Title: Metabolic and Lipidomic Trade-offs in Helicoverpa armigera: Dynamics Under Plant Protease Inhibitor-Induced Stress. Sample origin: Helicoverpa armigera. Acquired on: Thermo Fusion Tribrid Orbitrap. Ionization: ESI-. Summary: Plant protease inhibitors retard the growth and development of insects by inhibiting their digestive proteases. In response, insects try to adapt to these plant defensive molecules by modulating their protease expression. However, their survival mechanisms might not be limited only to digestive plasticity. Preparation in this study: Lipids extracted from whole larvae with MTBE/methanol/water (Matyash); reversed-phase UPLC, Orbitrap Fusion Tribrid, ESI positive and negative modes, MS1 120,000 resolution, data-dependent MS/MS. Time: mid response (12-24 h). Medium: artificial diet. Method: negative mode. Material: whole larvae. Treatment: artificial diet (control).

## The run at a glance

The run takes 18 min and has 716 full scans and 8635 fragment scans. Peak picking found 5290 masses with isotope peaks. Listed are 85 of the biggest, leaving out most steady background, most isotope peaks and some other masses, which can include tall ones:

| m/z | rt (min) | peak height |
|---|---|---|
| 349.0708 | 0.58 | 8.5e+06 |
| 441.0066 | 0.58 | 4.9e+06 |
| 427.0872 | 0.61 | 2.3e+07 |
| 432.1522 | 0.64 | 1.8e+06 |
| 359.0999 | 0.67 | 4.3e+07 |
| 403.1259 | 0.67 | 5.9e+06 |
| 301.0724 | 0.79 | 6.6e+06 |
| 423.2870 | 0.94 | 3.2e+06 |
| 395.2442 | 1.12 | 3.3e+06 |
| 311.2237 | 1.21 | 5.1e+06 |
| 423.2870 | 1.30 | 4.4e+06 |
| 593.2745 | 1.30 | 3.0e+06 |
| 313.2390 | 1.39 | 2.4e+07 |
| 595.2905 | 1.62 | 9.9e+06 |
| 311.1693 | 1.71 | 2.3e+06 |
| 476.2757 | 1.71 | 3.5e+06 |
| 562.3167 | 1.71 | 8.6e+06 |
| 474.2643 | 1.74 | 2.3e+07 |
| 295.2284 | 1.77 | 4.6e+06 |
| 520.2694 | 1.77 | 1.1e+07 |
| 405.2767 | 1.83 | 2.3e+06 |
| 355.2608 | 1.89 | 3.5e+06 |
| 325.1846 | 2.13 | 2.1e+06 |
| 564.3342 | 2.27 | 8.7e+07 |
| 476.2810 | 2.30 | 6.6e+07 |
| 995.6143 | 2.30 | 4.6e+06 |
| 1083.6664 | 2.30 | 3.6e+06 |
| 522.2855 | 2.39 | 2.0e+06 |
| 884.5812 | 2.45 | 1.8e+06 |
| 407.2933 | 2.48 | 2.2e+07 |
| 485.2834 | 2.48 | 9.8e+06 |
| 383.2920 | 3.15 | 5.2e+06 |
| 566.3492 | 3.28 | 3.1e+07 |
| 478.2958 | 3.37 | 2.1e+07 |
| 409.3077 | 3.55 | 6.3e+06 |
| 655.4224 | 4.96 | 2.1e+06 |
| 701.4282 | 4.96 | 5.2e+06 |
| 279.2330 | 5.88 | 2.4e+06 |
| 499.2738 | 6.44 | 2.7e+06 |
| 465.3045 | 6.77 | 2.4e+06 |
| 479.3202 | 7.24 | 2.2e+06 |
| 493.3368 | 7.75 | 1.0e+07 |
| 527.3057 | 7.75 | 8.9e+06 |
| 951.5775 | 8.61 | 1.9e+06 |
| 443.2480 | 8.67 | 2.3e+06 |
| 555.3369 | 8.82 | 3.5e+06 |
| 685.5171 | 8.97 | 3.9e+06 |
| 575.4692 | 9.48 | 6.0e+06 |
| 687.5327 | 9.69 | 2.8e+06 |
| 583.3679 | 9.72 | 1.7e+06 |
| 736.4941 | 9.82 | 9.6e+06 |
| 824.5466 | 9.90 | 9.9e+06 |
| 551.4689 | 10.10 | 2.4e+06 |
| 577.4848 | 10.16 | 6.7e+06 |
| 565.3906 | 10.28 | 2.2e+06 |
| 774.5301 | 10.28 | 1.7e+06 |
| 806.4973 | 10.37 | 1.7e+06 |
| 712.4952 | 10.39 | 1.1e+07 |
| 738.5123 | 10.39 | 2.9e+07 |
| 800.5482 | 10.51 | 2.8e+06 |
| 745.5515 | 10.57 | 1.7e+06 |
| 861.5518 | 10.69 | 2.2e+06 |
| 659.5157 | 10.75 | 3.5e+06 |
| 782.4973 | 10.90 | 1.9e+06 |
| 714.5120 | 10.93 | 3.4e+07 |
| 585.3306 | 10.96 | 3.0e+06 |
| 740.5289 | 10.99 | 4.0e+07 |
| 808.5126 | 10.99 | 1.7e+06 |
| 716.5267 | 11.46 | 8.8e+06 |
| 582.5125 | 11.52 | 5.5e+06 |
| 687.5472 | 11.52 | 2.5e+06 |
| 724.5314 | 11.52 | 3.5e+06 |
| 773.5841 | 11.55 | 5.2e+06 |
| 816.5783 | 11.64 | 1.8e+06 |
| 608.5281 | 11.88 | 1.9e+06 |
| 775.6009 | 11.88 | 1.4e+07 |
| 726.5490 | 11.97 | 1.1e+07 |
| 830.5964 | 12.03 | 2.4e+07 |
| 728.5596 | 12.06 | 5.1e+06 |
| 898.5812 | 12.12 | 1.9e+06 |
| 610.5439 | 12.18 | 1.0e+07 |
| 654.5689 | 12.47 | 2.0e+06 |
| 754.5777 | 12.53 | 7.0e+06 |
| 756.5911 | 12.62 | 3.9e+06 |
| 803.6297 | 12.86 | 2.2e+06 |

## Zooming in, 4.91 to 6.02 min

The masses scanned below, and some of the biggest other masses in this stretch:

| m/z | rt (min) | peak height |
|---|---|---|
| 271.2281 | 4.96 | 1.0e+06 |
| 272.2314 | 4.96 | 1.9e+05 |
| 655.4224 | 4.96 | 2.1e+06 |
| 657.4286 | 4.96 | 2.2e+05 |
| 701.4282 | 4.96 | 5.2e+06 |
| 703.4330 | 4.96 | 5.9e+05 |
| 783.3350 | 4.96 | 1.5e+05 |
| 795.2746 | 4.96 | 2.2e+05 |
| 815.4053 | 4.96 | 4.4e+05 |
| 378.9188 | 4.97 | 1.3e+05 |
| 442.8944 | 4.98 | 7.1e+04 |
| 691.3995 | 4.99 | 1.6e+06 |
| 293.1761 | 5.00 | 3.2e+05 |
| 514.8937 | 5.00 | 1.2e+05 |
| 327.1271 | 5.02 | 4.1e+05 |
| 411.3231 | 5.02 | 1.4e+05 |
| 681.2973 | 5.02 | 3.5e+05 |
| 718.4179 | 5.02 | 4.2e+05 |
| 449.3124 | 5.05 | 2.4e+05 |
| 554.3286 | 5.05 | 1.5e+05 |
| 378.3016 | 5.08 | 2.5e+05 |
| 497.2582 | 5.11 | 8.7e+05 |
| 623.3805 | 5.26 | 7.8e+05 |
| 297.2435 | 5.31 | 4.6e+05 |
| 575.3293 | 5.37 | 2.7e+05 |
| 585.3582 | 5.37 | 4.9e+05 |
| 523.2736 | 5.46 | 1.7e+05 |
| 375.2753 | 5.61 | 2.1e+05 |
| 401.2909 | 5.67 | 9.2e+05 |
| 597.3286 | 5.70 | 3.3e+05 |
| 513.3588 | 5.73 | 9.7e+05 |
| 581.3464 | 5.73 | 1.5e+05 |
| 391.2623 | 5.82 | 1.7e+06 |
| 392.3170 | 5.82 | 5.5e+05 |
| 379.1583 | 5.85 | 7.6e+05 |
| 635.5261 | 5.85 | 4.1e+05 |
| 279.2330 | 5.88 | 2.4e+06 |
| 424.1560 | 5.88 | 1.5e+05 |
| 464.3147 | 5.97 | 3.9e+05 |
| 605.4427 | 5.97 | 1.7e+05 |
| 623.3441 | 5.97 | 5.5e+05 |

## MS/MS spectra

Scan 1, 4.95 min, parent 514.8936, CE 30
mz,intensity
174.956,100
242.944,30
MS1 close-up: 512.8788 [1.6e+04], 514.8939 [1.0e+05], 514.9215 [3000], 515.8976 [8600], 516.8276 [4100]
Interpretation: Likely inorganic or metal-containing ion. A better scan would help confirm this.

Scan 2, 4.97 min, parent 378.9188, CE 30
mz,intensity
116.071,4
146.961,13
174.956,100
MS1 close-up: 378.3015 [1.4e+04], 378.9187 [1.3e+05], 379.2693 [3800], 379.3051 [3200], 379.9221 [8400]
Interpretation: Likely inorganic or metal-containing ion.

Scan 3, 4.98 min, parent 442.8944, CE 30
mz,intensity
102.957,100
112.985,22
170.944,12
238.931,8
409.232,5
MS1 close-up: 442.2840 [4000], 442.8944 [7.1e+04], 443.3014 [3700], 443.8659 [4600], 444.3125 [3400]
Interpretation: Likely inorganic or metal-containing ion.

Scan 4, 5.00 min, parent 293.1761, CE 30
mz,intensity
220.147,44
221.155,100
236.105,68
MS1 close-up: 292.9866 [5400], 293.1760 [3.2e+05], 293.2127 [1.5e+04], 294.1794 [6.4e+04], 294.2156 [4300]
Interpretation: Formula only (level 4): ion C17H25O4-; adduct uncertain.
Peaks: 220.147: C14H20O2-•; 221.155: C14H21O2- (loss of C3H4O2); 236.105: C13H16O4-•

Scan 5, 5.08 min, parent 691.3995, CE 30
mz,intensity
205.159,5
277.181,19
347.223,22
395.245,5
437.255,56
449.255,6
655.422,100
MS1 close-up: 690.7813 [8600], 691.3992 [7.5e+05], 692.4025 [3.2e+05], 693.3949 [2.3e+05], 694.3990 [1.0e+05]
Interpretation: C39H60ClO8-; most likely C39H60O8 as [M+Cl]-. No structure assigned.
Candidates for C39H60O8 [M+Cl]-, with the chance of each: CC(C)(C)c1cc(CCC(=O)OCC(CO)(CO)COC(=O)CCc2cc(C(C)(C)C)c(O)c(C(C)(C)C)c2)cc(C(C)(C)C)c1O: 0.50; CC(C)(C)c1cc(CCC(=O)OCOCCCOCOC(=O)CCc2cc(C(C)(C)C)c(O)c(C(C)(C)C)c2)cc(C(C)(C)C)c1O: 0.03; CC(COCOC(=O)CCc1cc(C(C)(C)C)c(O)c(C(C)(C)C)c1)OCOC(=O)CCc1cc(C(C)(C)C)c(O)c(C(C)(C)C)c1: 0.03; not listed: 0.44
Peaks: 205.159: C14H21O-; 277.181: C17H25O3-; 347.223: C21H31O4-; 395.245: C22H35O6-; 437.255: C24H37O7-; 449.255: C25H37O7-; 655.422: C39H59O8- (loss of HCl)

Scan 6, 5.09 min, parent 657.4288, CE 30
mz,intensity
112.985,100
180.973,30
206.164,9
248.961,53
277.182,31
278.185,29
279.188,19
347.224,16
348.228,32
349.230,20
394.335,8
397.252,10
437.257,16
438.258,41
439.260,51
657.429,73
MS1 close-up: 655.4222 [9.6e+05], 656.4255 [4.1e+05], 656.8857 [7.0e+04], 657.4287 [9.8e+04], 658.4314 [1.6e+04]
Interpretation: The ion is C39H59O8-. The selected precursor is its M+2 isotope peak.

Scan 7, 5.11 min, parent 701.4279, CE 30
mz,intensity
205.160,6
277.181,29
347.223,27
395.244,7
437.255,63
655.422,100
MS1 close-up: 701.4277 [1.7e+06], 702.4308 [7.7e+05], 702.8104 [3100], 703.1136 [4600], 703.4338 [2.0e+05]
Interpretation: Elutes with scan 5, and together they fit one molecule, C39H60O8, as [M+Cl]- there and [M+HCOO]- here. The ion is then C40H61O10-.
Peaks: 205.160: C14H21O-; 277.181: C17H25O3-; 347.223: C21H31O4-; 395.244: C22H35O6-; 437.255: C24H37O7-; 655.422: C39H59O8- (loss of CH2O2)

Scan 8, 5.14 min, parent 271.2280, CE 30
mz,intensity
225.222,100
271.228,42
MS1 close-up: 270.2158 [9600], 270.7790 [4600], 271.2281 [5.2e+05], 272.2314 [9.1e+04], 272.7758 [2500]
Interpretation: The ion is C16H31O3-.
Peaks: 225.222: C15H29O- (loss of CH2O2); 271.228: precursor

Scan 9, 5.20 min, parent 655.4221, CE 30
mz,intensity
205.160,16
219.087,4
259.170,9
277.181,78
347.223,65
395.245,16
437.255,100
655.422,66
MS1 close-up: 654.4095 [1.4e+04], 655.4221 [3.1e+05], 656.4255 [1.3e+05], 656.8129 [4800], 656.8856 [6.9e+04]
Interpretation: Elutes with scan 5, and the two masses fit one molecule, C39H60O8, as [M+Cl]- there and [M-H]- here. So this ion is probably C39H59O8-.
Candidates for C39H60O8 [M-H]-, with the chance of each: CC(C)(C)c1cc(CCC(=O)OCC(CO)(CO)COC(=O)CCc2cc(C(C)(C)C)c(O)c(C(C)(C)C)c2)cc(C(C)(C)C)c1O: 0.55; not listed: 0.45
Peaks: 205.160: C14H21O-; 219.087: C9H15O6-; 259.170: C17H23O2-; 277.181: C17H25O3-; 347.223: C21H31O4-; 395.245: C22H35O6-; 437.255: C24H37O7-; 655.422: precursor

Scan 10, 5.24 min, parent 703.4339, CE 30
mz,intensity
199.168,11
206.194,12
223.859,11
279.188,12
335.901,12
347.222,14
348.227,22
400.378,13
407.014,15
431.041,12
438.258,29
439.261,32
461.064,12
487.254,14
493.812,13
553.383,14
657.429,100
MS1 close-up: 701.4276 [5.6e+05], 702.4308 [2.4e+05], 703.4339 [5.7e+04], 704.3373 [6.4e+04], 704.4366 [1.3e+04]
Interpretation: The ion is C40H61O10-. The selected precursor is its M+2 isotope peak.

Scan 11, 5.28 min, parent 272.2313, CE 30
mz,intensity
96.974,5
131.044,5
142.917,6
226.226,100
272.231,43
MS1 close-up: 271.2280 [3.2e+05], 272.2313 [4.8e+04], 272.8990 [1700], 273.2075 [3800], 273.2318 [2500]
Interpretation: The ion is C16H31O3-. The selected precursor is its M+1 isotope peak.

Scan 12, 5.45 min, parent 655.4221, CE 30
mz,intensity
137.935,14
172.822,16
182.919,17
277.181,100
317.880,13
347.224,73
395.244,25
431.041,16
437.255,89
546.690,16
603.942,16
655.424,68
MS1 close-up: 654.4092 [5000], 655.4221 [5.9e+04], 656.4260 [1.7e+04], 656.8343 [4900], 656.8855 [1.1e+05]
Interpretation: This mass peaks at the same time as that of scan 5, and the two masses fit one molecule, C39H60O8, as [M+Cl]- there and [M-H]- here. So this ion is probably C39H59O8-.
Candidates for C39H60O8 [M-H]-, with the chance of each: CC(C)(C)c1cc(CCC(=O)OCC(CO)(CO)COC(=O)CCc2cc(C(C)(C)C)c(O)c(C(C)(C)C)c2)cc(C(C)(C)C)c1O: 0.53; not listed: 0.47
Peaks: 277.181: C17H25O3-; 347.224: C21H31O4-; 395.244: C22H35O6-; 437.255: C24H37O7-; 655.424: precursor

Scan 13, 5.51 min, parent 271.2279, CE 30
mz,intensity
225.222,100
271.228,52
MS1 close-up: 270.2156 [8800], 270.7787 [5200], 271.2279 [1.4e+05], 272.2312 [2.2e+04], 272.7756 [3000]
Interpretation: The ion is C16H31O3-. Likely class: Fatty Acyls.
Peaks: 225.222: C15H29O- (loss of CH2O2); 271.228: precursor

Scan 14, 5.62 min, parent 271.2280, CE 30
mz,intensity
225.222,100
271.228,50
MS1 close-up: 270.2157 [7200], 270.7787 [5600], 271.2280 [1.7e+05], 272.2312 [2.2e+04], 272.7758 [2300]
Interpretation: The ion is C16H31O3-.
Peaks: 225.222: C15H29O- (loss of CH2O2); 271.228: precursor

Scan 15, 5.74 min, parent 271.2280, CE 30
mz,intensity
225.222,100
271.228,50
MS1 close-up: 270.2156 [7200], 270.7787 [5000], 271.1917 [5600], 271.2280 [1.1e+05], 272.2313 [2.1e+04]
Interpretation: The ion is C16H31O3-.
Peaks: 225.222: C15H29O- (loss of CH2O2); 271.228: precursor

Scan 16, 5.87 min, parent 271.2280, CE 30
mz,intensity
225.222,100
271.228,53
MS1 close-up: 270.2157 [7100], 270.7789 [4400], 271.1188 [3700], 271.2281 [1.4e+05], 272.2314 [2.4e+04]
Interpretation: The ion is C16H31O3-.
Peaks: 225.222: C15H29O- (loss of CH2O2); 271.228: precursor

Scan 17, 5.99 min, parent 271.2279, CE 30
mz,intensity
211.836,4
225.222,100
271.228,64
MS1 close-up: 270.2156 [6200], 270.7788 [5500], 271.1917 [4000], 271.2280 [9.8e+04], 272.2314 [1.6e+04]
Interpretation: The ion is C16H31O3-.
Peaks: 225.222: C15H29O- (loss of CH2O2); 271.228: precursor

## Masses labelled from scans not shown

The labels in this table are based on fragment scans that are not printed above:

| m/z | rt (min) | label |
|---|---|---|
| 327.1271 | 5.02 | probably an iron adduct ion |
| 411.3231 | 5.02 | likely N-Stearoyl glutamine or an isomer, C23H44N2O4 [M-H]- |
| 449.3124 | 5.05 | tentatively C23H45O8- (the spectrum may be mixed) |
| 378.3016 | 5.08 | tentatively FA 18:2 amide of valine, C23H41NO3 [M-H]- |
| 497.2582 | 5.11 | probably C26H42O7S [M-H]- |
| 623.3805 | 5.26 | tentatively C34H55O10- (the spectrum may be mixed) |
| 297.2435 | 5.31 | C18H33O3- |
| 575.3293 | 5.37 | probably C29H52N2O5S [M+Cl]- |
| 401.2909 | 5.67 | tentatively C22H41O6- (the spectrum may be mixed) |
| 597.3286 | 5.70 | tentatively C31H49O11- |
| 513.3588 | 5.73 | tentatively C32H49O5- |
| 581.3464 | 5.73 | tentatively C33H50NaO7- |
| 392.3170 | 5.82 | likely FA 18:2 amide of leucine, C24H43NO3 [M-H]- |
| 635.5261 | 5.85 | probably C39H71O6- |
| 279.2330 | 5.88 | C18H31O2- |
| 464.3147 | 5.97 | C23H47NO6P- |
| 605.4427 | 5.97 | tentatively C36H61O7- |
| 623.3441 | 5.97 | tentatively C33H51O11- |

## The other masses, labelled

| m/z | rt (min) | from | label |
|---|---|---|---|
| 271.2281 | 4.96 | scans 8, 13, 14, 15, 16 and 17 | C16H31O3- |
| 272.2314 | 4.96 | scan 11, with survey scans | probably an isotope peak of 271.2281 |
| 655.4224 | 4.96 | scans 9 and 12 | probably C39H60O8 [M-H]- |
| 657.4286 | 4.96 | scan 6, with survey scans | probably an isotope peak of 655.4224 |
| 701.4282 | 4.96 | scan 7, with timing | probably [M+HCOO]- of the molecule that gives 655.4224 (C39H60O8) |
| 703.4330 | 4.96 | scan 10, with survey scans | probably an isotope peak of 701.4282 |
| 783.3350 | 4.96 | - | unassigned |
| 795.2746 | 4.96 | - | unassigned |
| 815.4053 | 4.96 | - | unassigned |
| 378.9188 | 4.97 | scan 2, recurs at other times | probably an inorganic or metal-containing ion (perhaps background, or a peak's tail) |
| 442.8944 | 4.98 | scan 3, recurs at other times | probably an inorganic or metal-containing ion (perhaps background, or a peak's tail) |
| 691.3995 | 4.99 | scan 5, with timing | probably [M+Cl]- of the molecule that gives 655.4224 (C39H60O8) |
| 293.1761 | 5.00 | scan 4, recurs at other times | C17H25O4- (perhaps background, or a peak's tail) |
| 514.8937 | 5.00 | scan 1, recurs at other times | probably an inorganic or metal-containing ion (perhaps background, or a peak's tail) |
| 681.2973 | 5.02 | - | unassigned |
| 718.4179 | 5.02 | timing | probably [M+NO3]- of the molecule that gives 655.4224 (C39H60O8) |
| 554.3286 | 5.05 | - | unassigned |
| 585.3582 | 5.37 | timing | probably [M+HCOO]- of the molecule that gives 575.3293 (C29H52N2O5S) |
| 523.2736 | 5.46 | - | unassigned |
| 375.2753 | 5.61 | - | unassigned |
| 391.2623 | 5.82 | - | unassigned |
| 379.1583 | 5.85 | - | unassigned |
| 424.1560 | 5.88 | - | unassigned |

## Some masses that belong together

- At 4.96 min, 4 masses probably come from one molecule, C39H60O8: 655.4224 [M-H]-, 701.4282 [M+HCOO]-, 691.3995 [M+Cl]- and 718.4179 [M+NO3]-.
- At 5.37 min, 2 masses probably come from one molecule, C29H52N2O5S: 575.3293 [M+Cl]- and 585.3582 [M+HCOO]-.